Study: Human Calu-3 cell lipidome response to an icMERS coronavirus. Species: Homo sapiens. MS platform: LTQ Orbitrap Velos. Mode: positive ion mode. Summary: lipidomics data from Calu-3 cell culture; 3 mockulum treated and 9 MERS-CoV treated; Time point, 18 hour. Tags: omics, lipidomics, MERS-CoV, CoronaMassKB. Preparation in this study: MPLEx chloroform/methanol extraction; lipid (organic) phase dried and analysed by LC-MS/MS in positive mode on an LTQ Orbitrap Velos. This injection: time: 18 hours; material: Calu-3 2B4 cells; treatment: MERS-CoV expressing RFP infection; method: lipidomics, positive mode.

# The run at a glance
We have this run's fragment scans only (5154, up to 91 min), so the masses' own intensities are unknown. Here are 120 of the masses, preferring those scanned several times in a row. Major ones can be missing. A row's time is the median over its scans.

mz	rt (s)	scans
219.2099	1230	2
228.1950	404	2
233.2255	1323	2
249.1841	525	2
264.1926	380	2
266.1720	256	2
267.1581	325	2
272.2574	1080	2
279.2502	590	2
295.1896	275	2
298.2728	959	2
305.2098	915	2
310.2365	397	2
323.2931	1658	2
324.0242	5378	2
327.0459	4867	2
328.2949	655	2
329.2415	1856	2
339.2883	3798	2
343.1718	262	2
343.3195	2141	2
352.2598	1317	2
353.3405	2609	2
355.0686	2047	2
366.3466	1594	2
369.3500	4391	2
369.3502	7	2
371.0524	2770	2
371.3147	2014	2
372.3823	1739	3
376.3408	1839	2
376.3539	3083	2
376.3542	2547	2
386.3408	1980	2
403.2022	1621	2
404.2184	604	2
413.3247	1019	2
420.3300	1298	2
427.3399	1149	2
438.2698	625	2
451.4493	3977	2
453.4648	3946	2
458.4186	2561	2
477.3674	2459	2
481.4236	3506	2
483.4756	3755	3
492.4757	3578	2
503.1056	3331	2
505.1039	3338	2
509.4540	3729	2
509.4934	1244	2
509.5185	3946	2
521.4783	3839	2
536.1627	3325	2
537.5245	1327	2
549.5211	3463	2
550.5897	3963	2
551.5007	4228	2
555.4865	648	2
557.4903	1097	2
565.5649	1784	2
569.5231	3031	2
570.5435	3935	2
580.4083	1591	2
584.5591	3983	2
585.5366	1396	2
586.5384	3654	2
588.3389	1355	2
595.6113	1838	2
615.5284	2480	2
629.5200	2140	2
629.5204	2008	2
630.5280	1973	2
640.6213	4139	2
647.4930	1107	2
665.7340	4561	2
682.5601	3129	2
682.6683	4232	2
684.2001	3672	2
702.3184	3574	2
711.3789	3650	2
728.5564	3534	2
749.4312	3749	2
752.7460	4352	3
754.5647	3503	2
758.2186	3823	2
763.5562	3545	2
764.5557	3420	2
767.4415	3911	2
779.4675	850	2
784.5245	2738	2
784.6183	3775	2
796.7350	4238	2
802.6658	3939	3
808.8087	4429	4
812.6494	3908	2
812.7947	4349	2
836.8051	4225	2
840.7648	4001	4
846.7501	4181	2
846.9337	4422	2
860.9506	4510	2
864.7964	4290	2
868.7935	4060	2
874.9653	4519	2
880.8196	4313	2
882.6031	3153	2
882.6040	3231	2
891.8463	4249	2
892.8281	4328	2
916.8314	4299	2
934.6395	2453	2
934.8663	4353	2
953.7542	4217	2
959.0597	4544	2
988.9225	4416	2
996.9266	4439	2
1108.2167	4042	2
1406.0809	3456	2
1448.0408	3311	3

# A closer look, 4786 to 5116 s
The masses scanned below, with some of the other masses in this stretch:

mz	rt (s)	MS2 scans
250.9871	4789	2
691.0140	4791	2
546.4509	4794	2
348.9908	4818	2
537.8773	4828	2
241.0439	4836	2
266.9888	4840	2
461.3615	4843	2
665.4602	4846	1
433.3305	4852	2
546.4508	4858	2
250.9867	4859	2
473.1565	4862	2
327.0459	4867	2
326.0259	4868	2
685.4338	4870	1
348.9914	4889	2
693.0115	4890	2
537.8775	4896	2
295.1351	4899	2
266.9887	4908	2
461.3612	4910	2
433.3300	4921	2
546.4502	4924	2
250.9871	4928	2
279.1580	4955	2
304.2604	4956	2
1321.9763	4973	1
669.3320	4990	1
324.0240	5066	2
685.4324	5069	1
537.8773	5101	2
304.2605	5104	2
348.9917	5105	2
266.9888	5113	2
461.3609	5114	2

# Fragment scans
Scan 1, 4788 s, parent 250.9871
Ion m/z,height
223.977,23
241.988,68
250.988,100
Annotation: Likely inorganic or metal-containing ion.

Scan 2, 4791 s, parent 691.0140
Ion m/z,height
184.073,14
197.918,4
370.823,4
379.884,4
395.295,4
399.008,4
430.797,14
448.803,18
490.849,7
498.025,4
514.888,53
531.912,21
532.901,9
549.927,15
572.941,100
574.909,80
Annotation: Likely inorganic or metal-containing ion.

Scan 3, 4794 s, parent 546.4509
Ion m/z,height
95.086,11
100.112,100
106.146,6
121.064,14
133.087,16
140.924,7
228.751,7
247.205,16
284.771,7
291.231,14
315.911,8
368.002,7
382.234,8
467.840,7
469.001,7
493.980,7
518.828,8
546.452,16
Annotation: Ion formula probably C34H60NO4+.
Ranked candidates for C34H59NO4 [M+H]+: CC(CO)CCCC(C)C1C(O)CC2C3CC=C4CC(OC(=O)C(C(C)C)N(C)C)CCC4(C)C3CCC21C 0.11; not listed 0.89
Annotated peaks: 95.086 = C7H11+; 100.112 = C6H14N+; 247.205 = C17H27O+; 291.231 = C19H31O2+; 546.452 = C34H60NO4+ (precursor)

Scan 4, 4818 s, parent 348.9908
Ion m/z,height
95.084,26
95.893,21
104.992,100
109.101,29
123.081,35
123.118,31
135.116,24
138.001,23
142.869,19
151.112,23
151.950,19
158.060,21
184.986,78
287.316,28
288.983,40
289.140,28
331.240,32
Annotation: Fragments with one fitting formula: 135.116 C10H15+, 123.118 C9H15+, 109.101 C8H13+.

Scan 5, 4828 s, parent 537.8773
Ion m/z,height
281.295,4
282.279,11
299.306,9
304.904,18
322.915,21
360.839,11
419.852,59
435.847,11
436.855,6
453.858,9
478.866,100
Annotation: Likely inorganic or metal-containing ion.

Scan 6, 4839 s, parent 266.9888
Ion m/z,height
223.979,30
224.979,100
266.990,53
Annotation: Likely inorganic or metal-containing ion.

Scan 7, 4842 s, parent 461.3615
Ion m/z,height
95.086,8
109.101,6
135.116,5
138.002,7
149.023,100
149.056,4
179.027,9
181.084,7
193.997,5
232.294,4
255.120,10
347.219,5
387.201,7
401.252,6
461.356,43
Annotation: Ion C29H49O4+, likely [M+H]+ of C29H48O4; structure open. This scan alone may not settle the call.
Ranked candidates for C29H48O4 [M+H]+: 1-O-decyl 2-O-undecyl benzene-1,2-dicarboxylate, CCCCCCCCCCCOC(=O)c1ccccc1C(=O)OCCCCCCCCCC 0.12; 2-henicosoxycarbonylbenzoic acid, CCCCCCCCCCCCCCCCCCCCCOC(=O)c1ccccc1C(=O)O 0.04; 1-O-octyl 2-O-tridecyl benzene-1,2-dicarboxylate, CCCCCCCCCCCCCOC(=O)c1ccccc1C(=O)OCCCCCCCC 0.03; not listed 0.81
Annotated peaks: 95.086 = C7H11+; 109.101 = C8H13+; 135.116 = C10H15+; 149.023 = C8H5O3+

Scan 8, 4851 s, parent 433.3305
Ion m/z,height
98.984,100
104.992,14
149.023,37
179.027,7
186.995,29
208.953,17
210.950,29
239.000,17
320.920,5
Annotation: Ion formula probably C27H45O4+. This scan alone may not settle the call. Much of the strong signal is not assigned to this ion.

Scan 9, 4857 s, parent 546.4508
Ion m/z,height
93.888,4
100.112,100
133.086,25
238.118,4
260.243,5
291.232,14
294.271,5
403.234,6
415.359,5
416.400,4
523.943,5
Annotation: Ion formula C34H60NO4+; adduct and structure open. This scan alone may not settle the call.
Annotated peaks: 100.112 = C6H14N+; 291.232 = C19H31O2+; 415.359 = C28H47O2+

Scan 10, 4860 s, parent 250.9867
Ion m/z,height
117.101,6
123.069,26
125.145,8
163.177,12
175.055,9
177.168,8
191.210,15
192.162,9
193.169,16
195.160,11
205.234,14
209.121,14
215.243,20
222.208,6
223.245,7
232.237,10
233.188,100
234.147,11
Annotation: Likely inorganic or metal-containing ion. This scan alone may not settle the call.

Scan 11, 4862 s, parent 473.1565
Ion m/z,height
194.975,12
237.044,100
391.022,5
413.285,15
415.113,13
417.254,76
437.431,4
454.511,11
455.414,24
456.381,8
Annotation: Ion formula probably C23H26ClN4O5+. Much of the strong signal is not assigned to this ion.

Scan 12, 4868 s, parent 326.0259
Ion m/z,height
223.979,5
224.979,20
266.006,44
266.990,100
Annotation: Neutral losses: C2H4O2 to 266.006. Ranked ion formulas (unconfirmed): C12H12N3O4S2+ 0.09.

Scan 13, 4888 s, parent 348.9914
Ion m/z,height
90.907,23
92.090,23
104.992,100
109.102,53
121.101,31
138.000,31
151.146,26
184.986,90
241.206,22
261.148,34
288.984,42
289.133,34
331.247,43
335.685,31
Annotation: Fragments with one fitting formula: 121.101 C9H13+, 109.102 C8H13+.

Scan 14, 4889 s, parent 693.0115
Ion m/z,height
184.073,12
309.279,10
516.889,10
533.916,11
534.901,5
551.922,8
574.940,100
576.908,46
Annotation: Likely inorganic or metal-containing ion.

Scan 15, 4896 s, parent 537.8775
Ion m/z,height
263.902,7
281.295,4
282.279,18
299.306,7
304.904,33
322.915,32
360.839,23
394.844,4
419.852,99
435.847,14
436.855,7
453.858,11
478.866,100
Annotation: Likely inorganic or metal-containing ion.

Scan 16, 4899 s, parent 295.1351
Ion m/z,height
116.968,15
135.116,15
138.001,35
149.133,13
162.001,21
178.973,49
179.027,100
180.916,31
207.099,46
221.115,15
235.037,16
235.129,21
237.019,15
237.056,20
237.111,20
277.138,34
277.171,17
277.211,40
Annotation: Fragments with one fitting formula: 149.133 C11H17+, 135.116 C10H15+.

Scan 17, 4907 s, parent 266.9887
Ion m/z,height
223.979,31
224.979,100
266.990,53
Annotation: Likely inorganic or metal-containing ion.

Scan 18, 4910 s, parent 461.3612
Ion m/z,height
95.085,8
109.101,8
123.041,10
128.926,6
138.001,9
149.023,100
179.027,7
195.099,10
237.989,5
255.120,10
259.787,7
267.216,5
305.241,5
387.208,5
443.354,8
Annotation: Ion formula probably C29H49O4+. This scan alone may not settle the call.
Annotated peaks: 95.085 = C7H11+; 109.101 = C8H13+; 149.023 = C8H5O3+

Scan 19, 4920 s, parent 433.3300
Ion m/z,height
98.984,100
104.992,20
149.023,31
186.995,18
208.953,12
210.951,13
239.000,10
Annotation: Ion formula probably C27H45O4+. This scan alone may not settle the call. Much of the strong signal is not assigned to this ion.

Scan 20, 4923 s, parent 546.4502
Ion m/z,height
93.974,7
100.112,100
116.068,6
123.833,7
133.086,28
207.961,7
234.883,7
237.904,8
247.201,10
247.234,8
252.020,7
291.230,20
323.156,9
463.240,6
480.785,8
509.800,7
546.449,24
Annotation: Ion formula probably C34H60NO4+. This scan alone may not settle the call.
Annotated peaks: 100.112 = C6H14N+; 546.449 = C34H60NO4+ (precursor)

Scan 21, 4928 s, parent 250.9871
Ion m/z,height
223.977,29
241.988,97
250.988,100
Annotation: Likely inorganic or metal-containing ion.

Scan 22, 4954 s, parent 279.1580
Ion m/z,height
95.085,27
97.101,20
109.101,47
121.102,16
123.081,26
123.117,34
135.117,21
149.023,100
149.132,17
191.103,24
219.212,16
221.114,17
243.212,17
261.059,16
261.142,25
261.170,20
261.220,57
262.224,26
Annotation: Fragments with one fitting formula: 149.132 C11H17+, 135.117 C10H15+, 123.117 C9H15+, 123.081 C8H11O+, 121.102 C9H13+, 109.101 C8H13+, 97.101 C7H13+, 95.085 C7H11+.

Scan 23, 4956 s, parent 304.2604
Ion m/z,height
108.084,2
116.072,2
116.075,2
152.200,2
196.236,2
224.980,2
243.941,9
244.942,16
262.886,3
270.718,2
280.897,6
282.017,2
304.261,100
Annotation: Ion formula C18H35NNaO+; adduct and structure open. This ion alone may not settle the call.

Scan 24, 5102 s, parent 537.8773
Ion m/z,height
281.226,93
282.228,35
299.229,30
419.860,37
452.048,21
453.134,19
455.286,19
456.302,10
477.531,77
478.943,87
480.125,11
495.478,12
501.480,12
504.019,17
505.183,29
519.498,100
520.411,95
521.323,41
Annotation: Likely inorganic or metal-containing ion. This scan alone may not settle the call.

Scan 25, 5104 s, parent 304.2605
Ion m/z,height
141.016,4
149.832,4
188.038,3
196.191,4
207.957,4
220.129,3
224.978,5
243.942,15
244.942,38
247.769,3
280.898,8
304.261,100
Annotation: Ion formula probably C18H35NNaO+. This ion alone may not settle the call.

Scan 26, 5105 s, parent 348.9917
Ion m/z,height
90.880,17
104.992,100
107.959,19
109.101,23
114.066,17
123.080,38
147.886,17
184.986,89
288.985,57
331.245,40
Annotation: Fragments with one fitting formula: 114.066 C4H8N3O+, 109.101 C8H13+.

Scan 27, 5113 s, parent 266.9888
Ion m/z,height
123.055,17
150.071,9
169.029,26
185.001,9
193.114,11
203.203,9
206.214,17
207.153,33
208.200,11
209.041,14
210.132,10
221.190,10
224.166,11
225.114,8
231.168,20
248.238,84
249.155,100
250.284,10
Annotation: Likely inorganic or metal-containing ion. This scan alone may not settle the call.

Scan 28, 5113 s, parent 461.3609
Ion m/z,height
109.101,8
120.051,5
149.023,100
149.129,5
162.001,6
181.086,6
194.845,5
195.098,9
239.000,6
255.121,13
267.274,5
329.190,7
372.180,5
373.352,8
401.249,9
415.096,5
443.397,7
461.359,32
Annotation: Ion formula probably C29H49O4+.
Ranked candidates for C29H48O4 [M+H]+: 1-O-decyl 2-O-undecyl benzene-1,2-dicarboxylate, CCCCCCCCCCCOC(=O)c1ccccc1C(=O)OCCCCCCCCCC 0.16; 1-O-decyl 2-O-(9-methyldecyl) benzene-1,2-dicarboxylate, CCCCCCCCCCOC(=O)c1ccccc1C(=O)OCCCCCCCCC(C)C 0.07; 1-O-hexadecyl 2-O-(3-methylbutyl) benzene-1,2-dicarboxylate, CCCCCCCCCCCCCCCCOC(=O)c1ccccc1C(=O)OCCC(C)C 0.04; 2-O-(8-methylnonyl) 1-O-undecyl benzene-1,2-dicarboxylate, CCCCCCCCCCCOC(=O)c1ccccc1C(=O)OCCCCCCCC(C)C 0.04; 2-O-hexan-3-yl 1-O-pentadecyl benzene-1,2-dicarboxylate, CCCCCCCCCCCCCCCOC(=O)c1ccccc1C(=O)OC(CC)CCC 0.04; not listed 0.65
Annotated peaks: 109.101 = C8H13+; 149.023 = C8H5O3+; 181.086 = C10H13O3+; 461.359 = C29H49O4+ (precursor)

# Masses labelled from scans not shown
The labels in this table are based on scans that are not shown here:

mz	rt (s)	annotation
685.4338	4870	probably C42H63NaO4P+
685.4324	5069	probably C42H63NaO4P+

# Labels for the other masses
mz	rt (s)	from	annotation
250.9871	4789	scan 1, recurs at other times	probably an inorganic or metal-containing ion (perhaps background, or a peak's tail)
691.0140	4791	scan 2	probably an inorganic or metal-containing ion
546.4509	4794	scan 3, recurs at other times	tentatively C34H60NO4+ (perhaps background, or a peak's tail)
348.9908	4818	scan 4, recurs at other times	unknown (perhaps background, or a peak's tail)
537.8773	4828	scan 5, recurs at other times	probably an inorganic or metal-containing ion (perhaps background, or a peak's tail)
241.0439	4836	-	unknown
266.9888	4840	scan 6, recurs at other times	probably an inorganic or metal-containing ion (perhaps background, or a peak's tail)
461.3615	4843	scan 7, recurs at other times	probably C29H48O4 [M+H]+ (perhaps background, or a peak's tail)
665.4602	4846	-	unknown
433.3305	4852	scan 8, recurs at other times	tentatively C27H45O4+ (the spectrum may be mixed) (perhaps background, or a peak's tail)
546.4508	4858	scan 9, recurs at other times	probably C34H60NO4+ (perhaps background, or a peak's tail)
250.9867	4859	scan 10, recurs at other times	probably an inorganic or metal-containing ion (perhaps background, or a peak's tail)
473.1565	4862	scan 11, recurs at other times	tentatively C23H26ClN4O5+ (the spectrum may be mixed) (perhaps background, or a peak's tail)
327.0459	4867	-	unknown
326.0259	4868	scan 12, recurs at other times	unknown (perhaps background, or a peak's tail)
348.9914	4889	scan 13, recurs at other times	unknown (perhaps background, or a peak's tail)
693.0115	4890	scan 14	probably an inorganic or metal-containing ion
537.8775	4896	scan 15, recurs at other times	probably an inorganic or metal-containing ion (perhaps background, or a peak's tail)
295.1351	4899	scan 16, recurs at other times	unknown (perhaps background, or a peak's tail)
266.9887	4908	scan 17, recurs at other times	probably an inorganic or metal-containing ion (perhaps background, or a peak's tail)
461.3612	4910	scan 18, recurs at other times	tentatively C29H49O4+ (perhaps background, or a peak's tail)
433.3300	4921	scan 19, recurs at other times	tentatively C27H45O4+ (the spectrum may be mixed) (perhaps background, or a peak's tail)
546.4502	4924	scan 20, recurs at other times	tentatively C34H60NO4+ (perhaps background, or a peak's tail)
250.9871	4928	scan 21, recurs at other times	probably an inorganic or metal-containing ion (perhaps background, or a peak's tail)
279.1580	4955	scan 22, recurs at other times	unknown (perhaps background, or a peak's tail)
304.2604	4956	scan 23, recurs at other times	probably C18H35NNaO+ (perhaps background, or a peak's tail)
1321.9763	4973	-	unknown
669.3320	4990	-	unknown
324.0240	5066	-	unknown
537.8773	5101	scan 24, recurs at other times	probably an inorganic or metal-containing ion (perhaps background, or a peak's tail)
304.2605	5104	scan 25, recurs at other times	tentatively C18H35NNaO+ (perhaps background, or a peak's tail)
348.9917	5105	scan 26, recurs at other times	unknown (perhaps background, or a peak's tail)
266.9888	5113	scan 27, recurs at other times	probably an inorganic or metal-containing ion (perhaps background, or a peak's tail)
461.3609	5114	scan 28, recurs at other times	tentatively C29H49O4+ (perhaps background, or a peak's tail)